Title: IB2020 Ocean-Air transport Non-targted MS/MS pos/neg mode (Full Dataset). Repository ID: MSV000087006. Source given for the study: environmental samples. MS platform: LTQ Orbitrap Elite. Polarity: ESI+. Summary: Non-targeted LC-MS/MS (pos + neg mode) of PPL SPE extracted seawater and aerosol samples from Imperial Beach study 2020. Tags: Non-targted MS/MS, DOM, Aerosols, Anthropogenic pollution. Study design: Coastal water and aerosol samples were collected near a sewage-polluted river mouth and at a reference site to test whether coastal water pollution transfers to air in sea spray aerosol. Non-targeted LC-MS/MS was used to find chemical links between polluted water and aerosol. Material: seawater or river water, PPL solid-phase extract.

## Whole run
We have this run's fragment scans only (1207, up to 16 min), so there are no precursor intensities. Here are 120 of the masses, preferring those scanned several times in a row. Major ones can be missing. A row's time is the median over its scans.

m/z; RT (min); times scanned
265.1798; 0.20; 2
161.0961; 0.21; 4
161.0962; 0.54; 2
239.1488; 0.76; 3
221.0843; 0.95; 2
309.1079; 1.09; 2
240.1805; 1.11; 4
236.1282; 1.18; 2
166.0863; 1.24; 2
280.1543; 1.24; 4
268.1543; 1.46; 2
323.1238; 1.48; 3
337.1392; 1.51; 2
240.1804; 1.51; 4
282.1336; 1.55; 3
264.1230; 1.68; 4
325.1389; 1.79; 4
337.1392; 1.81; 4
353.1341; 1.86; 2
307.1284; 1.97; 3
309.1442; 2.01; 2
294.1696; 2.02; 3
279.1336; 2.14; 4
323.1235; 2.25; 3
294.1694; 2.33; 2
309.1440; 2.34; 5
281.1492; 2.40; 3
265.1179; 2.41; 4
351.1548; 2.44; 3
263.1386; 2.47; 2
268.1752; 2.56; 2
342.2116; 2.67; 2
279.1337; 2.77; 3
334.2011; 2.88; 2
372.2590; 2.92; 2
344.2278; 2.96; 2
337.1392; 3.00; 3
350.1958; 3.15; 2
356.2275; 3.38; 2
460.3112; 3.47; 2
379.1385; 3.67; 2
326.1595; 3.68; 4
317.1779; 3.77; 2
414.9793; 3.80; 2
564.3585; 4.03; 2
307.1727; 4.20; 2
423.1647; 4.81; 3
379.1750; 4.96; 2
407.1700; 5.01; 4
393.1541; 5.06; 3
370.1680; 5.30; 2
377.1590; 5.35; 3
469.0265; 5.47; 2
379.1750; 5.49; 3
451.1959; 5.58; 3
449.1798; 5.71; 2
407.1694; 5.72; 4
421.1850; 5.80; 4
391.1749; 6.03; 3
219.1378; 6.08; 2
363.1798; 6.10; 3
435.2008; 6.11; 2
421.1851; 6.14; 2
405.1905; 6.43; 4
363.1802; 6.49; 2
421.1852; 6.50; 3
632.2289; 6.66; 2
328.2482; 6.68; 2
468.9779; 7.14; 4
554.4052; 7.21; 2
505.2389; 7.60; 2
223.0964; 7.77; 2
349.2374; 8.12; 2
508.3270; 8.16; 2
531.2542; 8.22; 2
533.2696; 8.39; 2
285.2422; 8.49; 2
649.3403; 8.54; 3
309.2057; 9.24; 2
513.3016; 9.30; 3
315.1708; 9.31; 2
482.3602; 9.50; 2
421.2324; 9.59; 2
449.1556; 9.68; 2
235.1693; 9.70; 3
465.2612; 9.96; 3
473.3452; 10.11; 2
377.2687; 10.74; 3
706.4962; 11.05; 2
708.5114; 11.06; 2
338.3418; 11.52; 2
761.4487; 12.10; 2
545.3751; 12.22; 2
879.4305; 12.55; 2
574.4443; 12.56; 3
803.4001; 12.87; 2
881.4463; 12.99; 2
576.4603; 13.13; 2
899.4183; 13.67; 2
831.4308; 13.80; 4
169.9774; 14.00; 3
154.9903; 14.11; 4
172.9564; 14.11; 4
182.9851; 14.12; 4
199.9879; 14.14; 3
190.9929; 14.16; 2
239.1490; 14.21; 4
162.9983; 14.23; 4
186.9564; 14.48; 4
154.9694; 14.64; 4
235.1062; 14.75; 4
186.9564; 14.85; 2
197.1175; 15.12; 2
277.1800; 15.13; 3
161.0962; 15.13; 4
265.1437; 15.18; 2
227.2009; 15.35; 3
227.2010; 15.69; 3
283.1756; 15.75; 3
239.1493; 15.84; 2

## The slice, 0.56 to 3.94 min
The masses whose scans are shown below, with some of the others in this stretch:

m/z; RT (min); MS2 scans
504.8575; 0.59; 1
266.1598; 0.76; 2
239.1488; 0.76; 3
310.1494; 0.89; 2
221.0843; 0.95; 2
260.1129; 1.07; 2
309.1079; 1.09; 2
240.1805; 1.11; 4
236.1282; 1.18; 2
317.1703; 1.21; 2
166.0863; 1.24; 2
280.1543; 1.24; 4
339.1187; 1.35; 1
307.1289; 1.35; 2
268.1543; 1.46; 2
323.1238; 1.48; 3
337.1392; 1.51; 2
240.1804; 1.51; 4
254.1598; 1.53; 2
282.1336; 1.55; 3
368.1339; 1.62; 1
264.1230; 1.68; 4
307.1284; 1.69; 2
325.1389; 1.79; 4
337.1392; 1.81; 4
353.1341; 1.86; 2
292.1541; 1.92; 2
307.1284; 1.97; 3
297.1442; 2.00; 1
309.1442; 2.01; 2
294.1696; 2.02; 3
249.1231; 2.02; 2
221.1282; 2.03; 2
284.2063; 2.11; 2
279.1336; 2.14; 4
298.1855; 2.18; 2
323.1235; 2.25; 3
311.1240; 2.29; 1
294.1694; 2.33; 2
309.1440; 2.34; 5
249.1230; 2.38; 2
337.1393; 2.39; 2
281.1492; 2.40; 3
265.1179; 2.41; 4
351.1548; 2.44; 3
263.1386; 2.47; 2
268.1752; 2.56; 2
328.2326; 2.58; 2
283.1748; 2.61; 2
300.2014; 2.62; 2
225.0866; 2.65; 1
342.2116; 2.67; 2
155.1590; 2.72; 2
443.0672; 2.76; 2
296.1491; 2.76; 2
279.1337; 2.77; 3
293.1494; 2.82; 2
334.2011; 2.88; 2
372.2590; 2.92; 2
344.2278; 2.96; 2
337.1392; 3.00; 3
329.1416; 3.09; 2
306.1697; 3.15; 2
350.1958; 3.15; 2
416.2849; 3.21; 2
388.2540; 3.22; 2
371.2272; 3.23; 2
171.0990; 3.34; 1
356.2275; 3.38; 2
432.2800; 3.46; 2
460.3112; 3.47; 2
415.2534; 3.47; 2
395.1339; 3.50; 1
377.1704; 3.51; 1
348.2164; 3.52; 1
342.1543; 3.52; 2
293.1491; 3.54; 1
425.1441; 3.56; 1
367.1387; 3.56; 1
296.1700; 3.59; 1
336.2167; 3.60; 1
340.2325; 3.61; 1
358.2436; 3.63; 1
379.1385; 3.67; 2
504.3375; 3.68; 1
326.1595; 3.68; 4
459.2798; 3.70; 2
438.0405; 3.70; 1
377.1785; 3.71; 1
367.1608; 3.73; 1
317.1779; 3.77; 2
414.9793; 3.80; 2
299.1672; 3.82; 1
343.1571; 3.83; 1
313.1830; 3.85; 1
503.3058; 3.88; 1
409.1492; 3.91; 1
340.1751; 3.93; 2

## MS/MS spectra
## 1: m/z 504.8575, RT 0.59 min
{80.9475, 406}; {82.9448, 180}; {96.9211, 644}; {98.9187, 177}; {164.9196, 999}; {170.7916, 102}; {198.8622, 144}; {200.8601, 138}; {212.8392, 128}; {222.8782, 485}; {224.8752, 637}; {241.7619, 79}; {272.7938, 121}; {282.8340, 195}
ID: Likely inorganic or metal-containing ion. Estimated probability 0.80.

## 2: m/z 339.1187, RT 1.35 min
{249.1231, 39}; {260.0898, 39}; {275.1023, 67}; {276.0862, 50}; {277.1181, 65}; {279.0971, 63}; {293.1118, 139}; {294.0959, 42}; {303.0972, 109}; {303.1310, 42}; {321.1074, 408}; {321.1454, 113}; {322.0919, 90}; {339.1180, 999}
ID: Ion C15H19N2O7+, likely [M+H]+ of C15H18N2O7; structure open. Estimated probability 0.86.
Peaks: 339.1180 = precursor | 322.0919 = C15H16NO7+ loss of NH3 | 321.1074 = C15H17N2O6+ loss of H2O | 303.0972 = C15H15N2O5+ loss of 2 H2O | 294.0959 = C14H16NO6+ loss of CH3NO | 293.1118 = C14H17N2O5+ loss of CH2O2 | 279.0971 = C13H15N2O5+ loss of C2H4O2 | 277.1181 = C14H17N2O4+ loss of CH2O3 | 276.0862 = C14H14NO5+ loss of CH5NO2 | 275.1023 = C14H15N2O4+ loss of CH2O2 + H2O | 260.0898 = C14H14NO4+ loss of CH5NO3 | 249.1231 = C13H17N2O3+ loss of C2H2O4

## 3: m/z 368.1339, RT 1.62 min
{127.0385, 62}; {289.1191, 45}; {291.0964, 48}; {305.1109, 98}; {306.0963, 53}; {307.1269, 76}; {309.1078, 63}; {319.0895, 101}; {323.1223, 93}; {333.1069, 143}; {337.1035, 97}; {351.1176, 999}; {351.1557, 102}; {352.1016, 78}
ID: Likely metal adduct ion. Estimated probability 0.70.

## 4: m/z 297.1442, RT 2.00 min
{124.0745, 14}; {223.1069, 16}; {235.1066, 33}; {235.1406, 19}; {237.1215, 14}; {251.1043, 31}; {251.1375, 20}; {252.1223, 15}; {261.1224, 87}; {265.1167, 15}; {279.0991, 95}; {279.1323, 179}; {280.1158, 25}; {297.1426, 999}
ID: Ion formula C14H21N2O5+; adduct and structure open. Estimated probability 0.99.
Peaks: 297.1426 = precursor | 280.1158 = C14H18NO5+ loss of NH3 | 279.1323 = C14H19N2O4+ loss of H2O | 265.1167 = C13H17N2O4+ loss of CH4O | 261.1224 = C14H17N2O3+ loss of 2 H2O | 252.1223 = C13H18NO4+ loss of CH3NO | 251.1375 = C13H19N2O3+ loss of CH2O2 | 237.1215 = C12H17N2O3+ loss of C2H4O2 | 235.1066 = C12H15N2O3+ loss of C2H6O2 | 223.1069 = C11H15N2O3+ loss of C3H6O2 | 124.0745 = C7H10NO+ loss of C7H11NO4

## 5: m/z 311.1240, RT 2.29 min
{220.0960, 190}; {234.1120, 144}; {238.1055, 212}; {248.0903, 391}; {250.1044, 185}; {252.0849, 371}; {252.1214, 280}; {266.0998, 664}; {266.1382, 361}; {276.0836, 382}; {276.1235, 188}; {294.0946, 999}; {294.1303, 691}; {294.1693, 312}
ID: Tentative composition C14H19N2O6+.

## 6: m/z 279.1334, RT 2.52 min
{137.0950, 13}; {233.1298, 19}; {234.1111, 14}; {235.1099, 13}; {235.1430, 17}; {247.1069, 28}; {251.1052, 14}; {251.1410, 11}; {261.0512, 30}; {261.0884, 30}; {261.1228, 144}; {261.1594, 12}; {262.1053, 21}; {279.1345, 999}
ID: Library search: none. Tentative formulas, best first: C14H19N2O4+, score 0.90. If right, neutral C14H18N2O4, [M+H]+. Assuming C14H19N2O4+: assigned ions: 262.1053 C14H16NO4+, 261.1228 C14H17N2O3+, 247.1069 C13H15N2O3+, 235.1430 C13H19N2O2+, 234.1111 C13H16NO3+, 137.0950 C9H13O+. Losses from the precursor: NH3 to 262.1053, H2O to 261.1228, CH4O to 247.1069, CO2 to 235.1430.

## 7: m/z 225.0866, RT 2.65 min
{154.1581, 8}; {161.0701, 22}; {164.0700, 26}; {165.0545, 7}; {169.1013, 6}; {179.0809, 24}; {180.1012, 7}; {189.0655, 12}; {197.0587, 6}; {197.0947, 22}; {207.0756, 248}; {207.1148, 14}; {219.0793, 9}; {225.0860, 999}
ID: Ion C10H13N2O4+, likely [M+H]+ of C10H12N2O4; structure open. Estimated probability 0.89.
Peaks: 225.0860 = precursor | 207.0756 = C10H11N2O3+ loss of H2O | 189.0655 = C10H9N2O2+ loss of 2 H2O | 179.0809 = C9H11N2O2+ loss of CH2O2 | 164.0700 = C9H10NO2+ loss of CH3NO2 | 161.0701 = C9H9N2O+ loss of CH2O2 + H2O

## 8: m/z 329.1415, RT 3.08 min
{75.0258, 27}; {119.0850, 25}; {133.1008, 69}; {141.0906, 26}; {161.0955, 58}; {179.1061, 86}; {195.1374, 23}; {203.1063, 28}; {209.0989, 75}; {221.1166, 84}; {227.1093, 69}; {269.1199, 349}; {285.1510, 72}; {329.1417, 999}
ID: The ion is best explained as C16H25O5S+.
Peaks: 329.1417 = precursor | 285.1510 = C15H25O3S+ loss of CO2 | 269.1199 = C14H21O3S+ loss of C2H4O2 | 227.1093 = C12H19O2S+ loss of C4H6O3 | 221.1166 = C13H17O3+ loss of C3H8O2S | 209.0989 = C12H17OS+ loss of C4H8O4 | 203.1063 = C13H15O2+ | 195.1374 = C12H19O2+ loss of C4H6O3S | 179.1061 = C11H15O2+ loss of C5H10O3S | 161.0955 = C11H13O+ loss of C5H12O4S | 141.0906 = C8H13O2+ loss of C8H12O3S | 133.1008 = C10H13+ loss of C6H12O5S | 119.0850 = C9H11+ | 75.0258 = C3H7S+

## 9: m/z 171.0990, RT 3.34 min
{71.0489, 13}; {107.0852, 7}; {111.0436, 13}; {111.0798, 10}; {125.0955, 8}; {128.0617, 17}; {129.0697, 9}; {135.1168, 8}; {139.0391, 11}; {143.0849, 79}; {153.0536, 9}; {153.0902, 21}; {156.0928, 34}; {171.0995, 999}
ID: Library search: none. No formula scored well. Low-mass fragments fit 125.0955 C8H13O+, 111.0798 C7H11O+, 111.0436 C6H7O2+.

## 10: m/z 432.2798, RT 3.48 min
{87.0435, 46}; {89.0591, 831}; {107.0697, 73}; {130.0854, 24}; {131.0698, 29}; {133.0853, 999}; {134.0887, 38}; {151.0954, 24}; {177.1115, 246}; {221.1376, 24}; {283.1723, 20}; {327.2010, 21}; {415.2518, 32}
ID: [M+NH4]+ of C18H38O10, probably Nonaethylene glycol, OCCOCCOCCOCCOCCOCCOCCOCCOCCO. Estimated probability 0.88.
Peaks: 177.1115 = C8H17O4+ (*CCOCCOCCOCCO) | 133.0853 = C6H13O3+ (*CCOCCOCCO) | 107.0697 = C4H11O3+ (*OCCOCCO) | 89.0591 = C4H9O2+ (*CCOCCO) | 87.0435 = C4H7O2+
Ranked candidates for C18H38O10 [M+NH4]+: Nonaethylene glycol, OCCOCCOCCOCCOCCOCCOCCOCCOCCO: 0.88 | other: 0.12

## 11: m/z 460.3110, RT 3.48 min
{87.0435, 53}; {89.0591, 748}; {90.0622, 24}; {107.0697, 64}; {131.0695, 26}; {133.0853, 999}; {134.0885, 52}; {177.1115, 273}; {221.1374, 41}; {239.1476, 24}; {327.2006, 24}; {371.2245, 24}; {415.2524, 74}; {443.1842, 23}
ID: [M+NH4]+ of C20H42O10; best candidate, uncertain: PEG-10EO, CCOCCOCCOCCOCCOCCOCCOCCOCCOCCO. Estimated probability 0.54.
Peaks: 415.2524 = C18H39O10+ loss of C2H7N | 221.1374 = C10H21O5+ | 177.1115 = C8H17O4+ | 133.0853 = C6H13O3+ | 107.0697 = C4H11O3+ | 89.0591 = C4H9O2+ | 87.0435 = C4H7O2+
Ranked candidates for C20H42O10 [M+NH4]+: PEG-10EO, CCOCCOCCOCCOCCOCCOCCOCCOCCOCCO: 0.54 | other: 0.46

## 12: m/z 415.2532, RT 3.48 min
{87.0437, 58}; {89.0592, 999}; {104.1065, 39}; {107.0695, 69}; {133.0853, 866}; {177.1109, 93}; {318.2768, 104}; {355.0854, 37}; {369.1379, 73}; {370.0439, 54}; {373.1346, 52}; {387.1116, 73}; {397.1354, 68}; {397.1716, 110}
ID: Appears at about the same time as scan 10, and together they fit one molecule, C18H38O10, as [M+NH4]+ there and [M+H]+ here. [M+H]+ of C18H38O10, probably Nonaethylene glycol, OCCOCCOCCOCCOCCOCCOCCOCCOCCO. Estimated probability 0.90. Likely class: Organooxygen compounds. This scan alone may not settle the call.
Peaks: 177.1109 = C8H17O4+ (*CCOCCOCCOCCO) | 133.0853 = C6H13O3+ (*CCOCCOCCO) | 107.0695 = C4H11O3+ (*OCCOCCO) | 89.0592 = C4H9O2+ (*CCOCCO) | 87.0437 = C4H7O2+
Ranked candidates for C18H38O10 [M+H]+: Nonaethylene glycol, OCCOCCOCCOCCOCCOCCOCCOCCOCCO: 0.90 | other: 0.10

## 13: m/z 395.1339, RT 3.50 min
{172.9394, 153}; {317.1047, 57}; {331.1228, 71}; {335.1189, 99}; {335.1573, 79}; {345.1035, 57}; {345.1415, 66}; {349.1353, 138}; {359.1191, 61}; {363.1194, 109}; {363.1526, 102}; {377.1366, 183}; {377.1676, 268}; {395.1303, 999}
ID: Tentative composition C19H23O9+. This scan alone may not settle the call.

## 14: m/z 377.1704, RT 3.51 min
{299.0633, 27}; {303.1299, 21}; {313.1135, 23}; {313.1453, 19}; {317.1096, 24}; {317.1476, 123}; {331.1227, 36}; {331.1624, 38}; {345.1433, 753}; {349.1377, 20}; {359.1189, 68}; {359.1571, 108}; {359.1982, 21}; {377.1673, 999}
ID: Ion C19H25N2O6+, likely [M+H]+ of C19H24N2O6; structure open. Estimated probability 0.90.
Peaks: 377.1673 = precursor | 345.1433 = C18H21N2O5+ loss of CH4O | 317.1476 = C17H21N2O4+ loss of C2H4O2

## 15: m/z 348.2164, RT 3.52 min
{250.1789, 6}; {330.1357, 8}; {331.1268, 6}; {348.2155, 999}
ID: Tentative composition C20H30NO4+. This scan alone may not settle the call.

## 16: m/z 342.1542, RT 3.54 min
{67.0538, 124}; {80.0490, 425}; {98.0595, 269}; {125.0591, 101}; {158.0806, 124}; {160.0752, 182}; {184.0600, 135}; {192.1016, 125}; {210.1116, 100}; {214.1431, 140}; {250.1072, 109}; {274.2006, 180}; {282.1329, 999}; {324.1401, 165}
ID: Ion formula C16H24NO7+; adduct and structure open. Estimated probability 0.99.
Peaks: 282.1329 = C14H20NO5+ loss of C2H4O2 | 250.1072 = C13H16NO4+ loss of C3H8O3 | 214.1431 = C11H20NO3+ loss of C5H4O4 | 210.1116 = C11H16NO3+ loss of C5H8O4 | 192.1016 = C11H14NO2+ loss of C5H10O5 | 184.0600 = C8H10NO4+ loss of C8H14O3 | 160.0752 = C10H10NO+ loss of C6H14O6 | 158.0806 = C7H12NO3+ loss of C9H12O4 | 125.0591 = C7H9O2+ | 98.0595 = C5H8NO+ | 80.0490 = C5H6N+ | 67.0538 = C5H7+

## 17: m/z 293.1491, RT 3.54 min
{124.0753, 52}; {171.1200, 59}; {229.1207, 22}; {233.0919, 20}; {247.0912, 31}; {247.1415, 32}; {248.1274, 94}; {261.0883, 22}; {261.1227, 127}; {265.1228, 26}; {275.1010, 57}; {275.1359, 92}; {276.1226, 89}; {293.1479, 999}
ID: Ion C15H21N2O4+, likely [M+H]+ of C15H20N2O4; structure open. This scan alone may not settle the call. Estimated probability 0.78.
Peaks: 293.1479 = precursor | 276.1226 = C15H18NO4+ loss of NH3 | 261.1227 = C14H17N2O3+ loss of CH4O | 248.1274 = C14H18NO3+ loss of CH3NO | 233.0919 = C12H13N2O3+ loss of C3H8O | 124.0753 = C7H10NO+ loss of C8H11NO3
Ranked candidates for C15H20N2O4 [M+H]+: Epiderstatin, CC1CC(C)C(O)=NC1=CC(=O)CC1CC(=O)N=C(O)C1: 0.27 | Bripiodionen, CC(C)C1OC(=C2C(=O)C(CC(N)=O)N=C2O)C=CC1C: 0.07 | CC1CC(C)C(O)=C(C(=N)CC2CC(=O)NC(=O)C2)C1=O: 0.03 | other: 0.63

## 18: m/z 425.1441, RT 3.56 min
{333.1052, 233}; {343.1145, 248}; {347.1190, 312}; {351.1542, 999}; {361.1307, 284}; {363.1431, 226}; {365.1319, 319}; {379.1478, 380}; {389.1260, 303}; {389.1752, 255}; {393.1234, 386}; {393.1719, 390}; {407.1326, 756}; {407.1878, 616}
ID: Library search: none. No formula scored well. Losses from the precursor: H2O to 407.1326.

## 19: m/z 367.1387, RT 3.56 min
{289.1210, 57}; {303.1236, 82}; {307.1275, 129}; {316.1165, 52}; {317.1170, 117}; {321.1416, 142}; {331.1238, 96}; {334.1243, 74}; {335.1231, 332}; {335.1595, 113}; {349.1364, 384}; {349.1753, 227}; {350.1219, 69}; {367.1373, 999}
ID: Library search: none. No formula scored well.

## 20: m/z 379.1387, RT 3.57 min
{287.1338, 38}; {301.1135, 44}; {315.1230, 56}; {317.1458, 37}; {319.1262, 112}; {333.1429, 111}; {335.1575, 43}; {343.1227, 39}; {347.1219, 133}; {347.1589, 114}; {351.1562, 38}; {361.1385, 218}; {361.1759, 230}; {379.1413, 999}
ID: Tentative composition C19H23O8+. This scan alone may not settle the call.

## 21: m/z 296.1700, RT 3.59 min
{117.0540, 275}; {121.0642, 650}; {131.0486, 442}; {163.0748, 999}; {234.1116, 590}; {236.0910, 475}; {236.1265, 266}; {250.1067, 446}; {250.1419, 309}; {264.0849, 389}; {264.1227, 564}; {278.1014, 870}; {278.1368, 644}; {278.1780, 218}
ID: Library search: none. No formula scored well. Low-mass fragments fit 117.0540 C5H9O3+.

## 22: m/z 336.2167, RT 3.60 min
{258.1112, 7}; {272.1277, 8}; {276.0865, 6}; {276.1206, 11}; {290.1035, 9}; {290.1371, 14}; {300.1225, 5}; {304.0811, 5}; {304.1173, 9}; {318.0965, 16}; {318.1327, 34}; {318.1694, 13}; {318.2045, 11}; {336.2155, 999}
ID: Probably not a sample metabolite as such: calcium adduct ion, CaC13H34N3O4+. Estimated probability 0.58.

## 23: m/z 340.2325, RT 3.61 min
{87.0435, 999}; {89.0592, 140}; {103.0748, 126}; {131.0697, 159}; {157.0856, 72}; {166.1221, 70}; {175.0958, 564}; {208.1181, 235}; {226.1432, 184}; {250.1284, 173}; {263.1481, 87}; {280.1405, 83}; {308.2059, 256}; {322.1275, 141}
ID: Tentative composition C15H34NO7+. This scan alone may not settle the call. Estimated probability 0.74.
Peaks: 308.2059 = C14H30NO6+ loss of CH4O | 263.1481 = C12H23O6+ | 226.1432 = C12H20NO3+ | 175.0958 = C8H15O4+ | 166.1221 = C10H16NO+ | 157.0856 = C8H13O3+ | 131.0697 = C6H11O3+ | 103.0748 = C5H11O2+ | 89.0592 = C4H9O2+ | 87.0435 = C4H7O2+

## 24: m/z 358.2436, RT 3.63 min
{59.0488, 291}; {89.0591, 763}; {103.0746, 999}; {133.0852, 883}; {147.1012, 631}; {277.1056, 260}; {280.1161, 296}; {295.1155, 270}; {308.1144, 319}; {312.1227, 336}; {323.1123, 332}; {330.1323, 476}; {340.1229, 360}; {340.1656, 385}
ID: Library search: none. No formula scored well. Low-mass fragments fit 147.1012 C7H15O3+, 133.0852 C6H13O3+, 103.0746 C5H11O2+, 89.0591 C4H9O2+, 59.0488 C3H7O+. Possible markers: 133.0852 (polyethylene glycol unit), 89.0591 (polyethylene glycol unit).

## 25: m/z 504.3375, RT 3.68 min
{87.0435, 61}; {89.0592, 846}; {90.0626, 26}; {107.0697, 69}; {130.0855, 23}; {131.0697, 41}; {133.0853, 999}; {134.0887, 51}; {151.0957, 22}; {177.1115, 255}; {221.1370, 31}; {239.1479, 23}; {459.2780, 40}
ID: [M+NH4]+ of C22H46O11; best candidate, uncertain: CCOCCOCCOCCOCCOCCOCCOCCOCCOCCOCCO. Estimated probability 0.64.
Peaks: 177.1115 = C8H17O4+ | 133.0853 = C6H13O3+ | 131.0697 = C6H11O3+ | 107.0697 = C4H11O3+ | 89.0592 = C4H9O2+ | 87.0435 = C4H7O2+
Ranked candidates for C22H46O11 [M+NH4]+: CCOCCOCCOCCOCCOCCOCCOCCOCCOCCOCCO: 0.64 | OCCOCCOCCOCCOCCCCOCCOCCOCCOCCOCCO: 0.03 | other: 0.33

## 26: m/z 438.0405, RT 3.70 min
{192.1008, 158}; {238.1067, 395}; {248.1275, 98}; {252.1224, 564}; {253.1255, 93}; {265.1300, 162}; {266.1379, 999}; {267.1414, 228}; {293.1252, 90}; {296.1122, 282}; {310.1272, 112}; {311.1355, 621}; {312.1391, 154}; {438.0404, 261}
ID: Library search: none. No formula scored well.

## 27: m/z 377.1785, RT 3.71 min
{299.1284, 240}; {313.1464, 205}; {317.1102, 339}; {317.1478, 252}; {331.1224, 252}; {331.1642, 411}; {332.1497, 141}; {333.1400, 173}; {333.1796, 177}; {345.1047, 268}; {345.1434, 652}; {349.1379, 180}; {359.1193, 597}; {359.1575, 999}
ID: Likely metal adduct ion. Estimated probability 0.63.

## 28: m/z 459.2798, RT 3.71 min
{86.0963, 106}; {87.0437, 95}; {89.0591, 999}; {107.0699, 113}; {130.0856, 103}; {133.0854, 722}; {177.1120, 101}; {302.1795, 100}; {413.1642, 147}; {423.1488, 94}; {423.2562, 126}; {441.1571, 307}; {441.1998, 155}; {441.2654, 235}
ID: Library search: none. No formula scored well. Losses from the precursor: 2 H2O to 423.2562. Low-mass fragments fit 133.0854 C6H13O3+, 130.0856 C6H12NO2+, 107.0699 C4H11O3+, 89.0591 C4H9O2+, 87.0437 C4H7O2+, 86.0963 C5H12N+. Possible markers: 133.0854 (polyethylene glycol unit), 89.0591 (polyethylene glycol unit).

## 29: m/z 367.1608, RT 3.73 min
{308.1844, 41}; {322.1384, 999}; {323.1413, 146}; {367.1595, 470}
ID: Tentative composition C16H23N4O6+. This scan alone may not settle the call. Estimated probability 0.74.
Peaks: 367.1595 = precursor | 322.1384 = C15H20N3O5+ loss of CH3NO

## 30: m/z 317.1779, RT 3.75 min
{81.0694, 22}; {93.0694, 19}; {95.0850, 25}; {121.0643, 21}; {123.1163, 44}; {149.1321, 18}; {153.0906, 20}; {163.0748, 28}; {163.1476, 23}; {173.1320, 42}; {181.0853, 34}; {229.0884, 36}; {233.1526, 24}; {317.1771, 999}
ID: Tentative composition C16H29O4S+. Another ion of the same compound would help confirm this. Estimated probability 0.72.
Peaks: 317.1771 = precursor | 233.1526 = C15H21O2+ | 229.0884 = C11H17O3S+ loss of C5H12O | 181.0853 = C10H13O3+ | 173.1320 = C13H17+ | 163.1476 = C12H19+ loss of C4H10O4S | 163.0748 = C10H11O2+ | 153.0906 = C9H13O2+ loss of C7H16O2S | 149.1321 = C11H17+ loss of C5H12O4S | 123.1163 = C9H15+ loss of C7H14O4S | 121.0643 = C8H9O+ | 95.0850 = C7H11+ | 93.0694 = C7H9+ | 81.0694 = C6H9+

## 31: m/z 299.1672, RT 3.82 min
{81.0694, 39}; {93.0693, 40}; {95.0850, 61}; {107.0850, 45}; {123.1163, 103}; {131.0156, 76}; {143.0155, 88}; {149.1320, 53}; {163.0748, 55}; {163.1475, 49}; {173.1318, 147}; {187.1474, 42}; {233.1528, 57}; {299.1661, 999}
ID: Tentative composition C16H27O3S+. Estimated probability 0.75.
Peaks: 299.1661 = precursor | 233.1528 = C15H21O2+ | 187.1474 = C14H19+ | 173.1318 = C13H17+ | 163.1475 = C12H19+ loss of C4H8O3S | 163.0748 = C10H11O2+ | 149.1320 = C11H17+ loss of C5H10O3S | 143.0155 = C6H7O2S+ loss of C10H20O | 131.0156 = C5H7O2S+ loss of C11H20O | 123.1163 = C9H15+ loss of C7H12O3S | 107.0850 = C8H11+ loss of C8H16O3S | 95.0850 = C7H11+ | 93.0693 = C7H9+ | 81.0694 = C6H9+

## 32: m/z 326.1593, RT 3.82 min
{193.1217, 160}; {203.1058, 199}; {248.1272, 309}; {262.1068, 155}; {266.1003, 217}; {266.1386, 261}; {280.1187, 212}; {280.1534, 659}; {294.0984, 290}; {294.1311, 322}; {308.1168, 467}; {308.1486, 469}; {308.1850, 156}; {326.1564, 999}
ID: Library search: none. No formula scored well. Losses from the precursor: H2O to 308.1486, CH4O to 294.1311, CH2O2 to 280.1534.

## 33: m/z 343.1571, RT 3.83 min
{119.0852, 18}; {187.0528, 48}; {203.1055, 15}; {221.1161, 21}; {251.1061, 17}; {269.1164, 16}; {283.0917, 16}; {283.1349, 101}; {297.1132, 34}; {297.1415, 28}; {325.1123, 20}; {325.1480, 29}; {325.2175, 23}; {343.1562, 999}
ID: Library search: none. Tentative formulas, best first: C17H27O5S+, score 0.67. Assuming C17H27O5S+: assigned ions: 297.1132 C15H21O4S+, 283.1349 C15H23O3S+, 221.1161 C13H17O3+, 203.1055 C13H15O2+, 119.0852 C9H11+. Losses from the precursor: C2H6O to 297.1132, C2H4O2 to 283.1349.

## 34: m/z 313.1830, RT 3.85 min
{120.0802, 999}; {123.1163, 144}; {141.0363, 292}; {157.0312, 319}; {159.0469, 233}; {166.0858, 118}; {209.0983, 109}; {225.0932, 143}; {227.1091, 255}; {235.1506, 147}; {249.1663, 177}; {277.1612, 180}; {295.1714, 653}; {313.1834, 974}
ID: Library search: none. No formula scored well. Losses from the precursor: H2O to 295.1714, 2 H2O to 277.1612, CH2O2 + H2O to 249.1663. Low-mass fragments fit 123.1163 C9H15+.

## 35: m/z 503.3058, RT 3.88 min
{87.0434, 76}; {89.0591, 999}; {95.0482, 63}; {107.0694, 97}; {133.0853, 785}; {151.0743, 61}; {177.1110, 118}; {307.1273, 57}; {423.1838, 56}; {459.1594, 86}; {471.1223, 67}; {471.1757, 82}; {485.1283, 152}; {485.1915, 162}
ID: [M+H]+ of C22H46O12, probably undecaethylene glycol, OCCOCCOCCOCCOCCOCCOCCOCCOCCOCCOCCO. Estimated probability 0.83.
Peaks: 177.1110 = C8H17O4+ (*CCOCCOCCOCCO) | 151.0743 = C9H11O2+ | 133.0853 = C6H13O3+ (*CCOCCOCCO) | 107.0694 = C4H11O3+ (*OCCOCCO) | 95.0482 = C6H7O+ | 89.0591 = C4H9O2+ (*CCOCCO) | 87.0434 = C4H7O2+
Ranked candidates for C22H46O12 [M+H]+: undecaethylene glycol, OCCOCCOCCOCCOCCOCCOCCOCCOCCOCCOCCO: 0.83 | other: 0.17

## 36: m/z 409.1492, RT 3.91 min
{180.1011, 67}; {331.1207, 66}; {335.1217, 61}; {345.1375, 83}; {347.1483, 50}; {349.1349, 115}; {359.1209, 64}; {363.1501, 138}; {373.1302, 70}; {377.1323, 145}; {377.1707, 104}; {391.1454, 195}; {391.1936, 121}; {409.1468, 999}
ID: Tentative composition C20H25O9+.

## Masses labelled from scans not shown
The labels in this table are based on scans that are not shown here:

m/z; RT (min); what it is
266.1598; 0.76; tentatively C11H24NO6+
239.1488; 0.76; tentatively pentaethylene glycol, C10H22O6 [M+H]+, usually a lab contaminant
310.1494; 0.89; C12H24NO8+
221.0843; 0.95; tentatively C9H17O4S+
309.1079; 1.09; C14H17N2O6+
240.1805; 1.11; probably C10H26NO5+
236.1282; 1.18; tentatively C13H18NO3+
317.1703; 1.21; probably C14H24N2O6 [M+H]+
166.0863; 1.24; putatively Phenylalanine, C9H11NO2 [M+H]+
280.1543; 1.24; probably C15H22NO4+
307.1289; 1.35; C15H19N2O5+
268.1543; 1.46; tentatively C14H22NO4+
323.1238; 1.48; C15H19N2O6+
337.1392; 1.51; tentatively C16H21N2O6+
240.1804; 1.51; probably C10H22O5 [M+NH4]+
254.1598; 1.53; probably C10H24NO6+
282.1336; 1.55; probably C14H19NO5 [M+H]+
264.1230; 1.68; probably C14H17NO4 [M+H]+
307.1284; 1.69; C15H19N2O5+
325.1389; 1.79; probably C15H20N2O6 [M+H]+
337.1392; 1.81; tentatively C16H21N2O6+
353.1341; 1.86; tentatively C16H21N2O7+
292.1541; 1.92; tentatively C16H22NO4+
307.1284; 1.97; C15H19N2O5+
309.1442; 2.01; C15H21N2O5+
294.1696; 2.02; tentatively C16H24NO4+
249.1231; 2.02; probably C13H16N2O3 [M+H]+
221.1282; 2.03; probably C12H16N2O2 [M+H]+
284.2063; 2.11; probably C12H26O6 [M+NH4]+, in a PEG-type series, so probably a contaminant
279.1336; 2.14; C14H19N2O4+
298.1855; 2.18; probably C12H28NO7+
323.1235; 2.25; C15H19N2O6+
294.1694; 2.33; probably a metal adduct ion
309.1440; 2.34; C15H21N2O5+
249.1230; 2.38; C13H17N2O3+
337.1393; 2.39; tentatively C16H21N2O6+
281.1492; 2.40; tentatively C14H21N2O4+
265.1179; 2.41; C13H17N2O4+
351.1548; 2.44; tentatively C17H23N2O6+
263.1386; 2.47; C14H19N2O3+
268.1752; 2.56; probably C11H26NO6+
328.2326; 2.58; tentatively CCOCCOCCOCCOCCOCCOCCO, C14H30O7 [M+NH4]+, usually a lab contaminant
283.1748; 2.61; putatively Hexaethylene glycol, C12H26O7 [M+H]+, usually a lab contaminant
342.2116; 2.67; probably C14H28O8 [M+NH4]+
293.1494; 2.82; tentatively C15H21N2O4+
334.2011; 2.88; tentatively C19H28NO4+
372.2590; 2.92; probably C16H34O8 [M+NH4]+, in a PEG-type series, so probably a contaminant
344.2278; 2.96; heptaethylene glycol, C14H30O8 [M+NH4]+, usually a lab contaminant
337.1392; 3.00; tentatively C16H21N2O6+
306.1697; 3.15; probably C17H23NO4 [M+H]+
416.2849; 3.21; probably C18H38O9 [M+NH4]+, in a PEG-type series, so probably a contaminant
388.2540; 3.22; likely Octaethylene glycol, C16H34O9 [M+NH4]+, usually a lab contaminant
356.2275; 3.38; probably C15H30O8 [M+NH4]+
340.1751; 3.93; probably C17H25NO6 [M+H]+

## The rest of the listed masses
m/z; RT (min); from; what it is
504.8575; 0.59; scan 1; probably an inorganic or metal-containing ion
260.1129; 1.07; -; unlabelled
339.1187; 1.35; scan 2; probably C15H18N2O7 [M+H]+
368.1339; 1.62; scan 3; probably a metal adduct ion
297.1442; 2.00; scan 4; C14H21N2O5+
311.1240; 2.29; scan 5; tentatively C14H19N2O6+
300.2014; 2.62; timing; probably [M+NH4]+ of the molecule that gives 283.1748 (putatively Hexaethylene glycol), usually a lab contaminant
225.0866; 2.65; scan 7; probably C10H12N2O4 [M+H]+
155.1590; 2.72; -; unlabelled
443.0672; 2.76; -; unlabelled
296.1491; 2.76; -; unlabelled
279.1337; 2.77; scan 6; unlabelled
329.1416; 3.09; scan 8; C16H25O5S+
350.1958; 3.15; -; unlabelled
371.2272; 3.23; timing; probably [M+H]+ of the molecule that gives 388.2540 (likely Octaethylene glycol), usually a lab contaminant
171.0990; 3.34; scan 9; unlabelled
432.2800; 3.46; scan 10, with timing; probably [M+NH4]+ of the molecule that gives 415.2534 (likely Nonaethylene glycol), usually a lab contaminant
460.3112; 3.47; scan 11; tentatively PEG-10EO, C20H42O10 [M+NH4]+, usually a lab contaminant
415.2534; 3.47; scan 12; likely Nonaethylene glycol, C18H38O10 [M+H]+, usually a lab contaminant
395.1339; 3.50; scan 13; tentatively C19H23O9+
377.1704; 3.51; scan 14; probably C19H24N2O6 [M+H]+
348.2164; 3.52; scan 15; tentatively C20H30NO4+
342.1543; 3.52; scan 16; C16H24NO7+
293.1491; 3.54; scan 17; probably C15H20N2O4 [M+H]+
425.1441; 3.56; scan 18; unlabelled
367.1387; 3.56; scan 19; unlabelled
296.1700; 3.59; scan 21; unlabelled
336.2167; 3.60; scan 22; probably a calcium adduct ion
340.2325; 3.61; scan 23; tentatively C15H34NO7+
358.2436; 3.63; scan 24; unlabelled
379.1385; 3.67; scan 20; tentatively C19H23O8+
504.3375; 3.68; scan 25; tentatively CCOCCOCCOCCOCCOCCOCCOCCOCCOCCOCCO, C22H46O11 [M+NH4]+, usually a lab contaminant
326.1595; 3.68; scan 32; unlabelled
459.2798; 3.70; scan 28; unlabelled
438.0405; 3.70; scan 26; unlabelled
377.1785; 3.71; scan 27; probably a metal adduct ion
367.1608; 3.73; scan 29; tentatively C16H23N4O6+
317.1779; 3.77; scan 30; tentatively C16H29O4S+
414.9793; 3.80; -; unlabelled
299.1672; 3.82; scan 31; tentatively C16H27O3S+
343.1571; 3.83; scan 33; unlabelled
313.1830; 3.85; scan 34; unlabelled
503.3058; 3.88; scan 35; likely undecaethylene glycol, C22H46O12 [M+H]+, usually a lab contaminant
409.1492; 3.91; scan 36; tentatively C20H25O9+

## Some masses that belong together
- At 2.61 min, 2 masses probably come from one molecule, putatively Hexaethylene glycol (C12H26O7), usually a lab contaminant: 283.1748 [M+H]+ and 300.2014 [M+NH4]+.
- At 3.22 min, 2 masses probably come from one molecule, likely Octaethylene glycol (C16H34O9), usually a lab contaminant: 388.2540 [M+NH4]+ and 371.2272 [M+H]+.
- At 3.47 min, 2 masses probably come from one molecule, likely Nonaethylene glycol (C18H38O10), usually a lab contaminant: 415.2534 [M+H]+ and 432.2800 [M+NH4]+.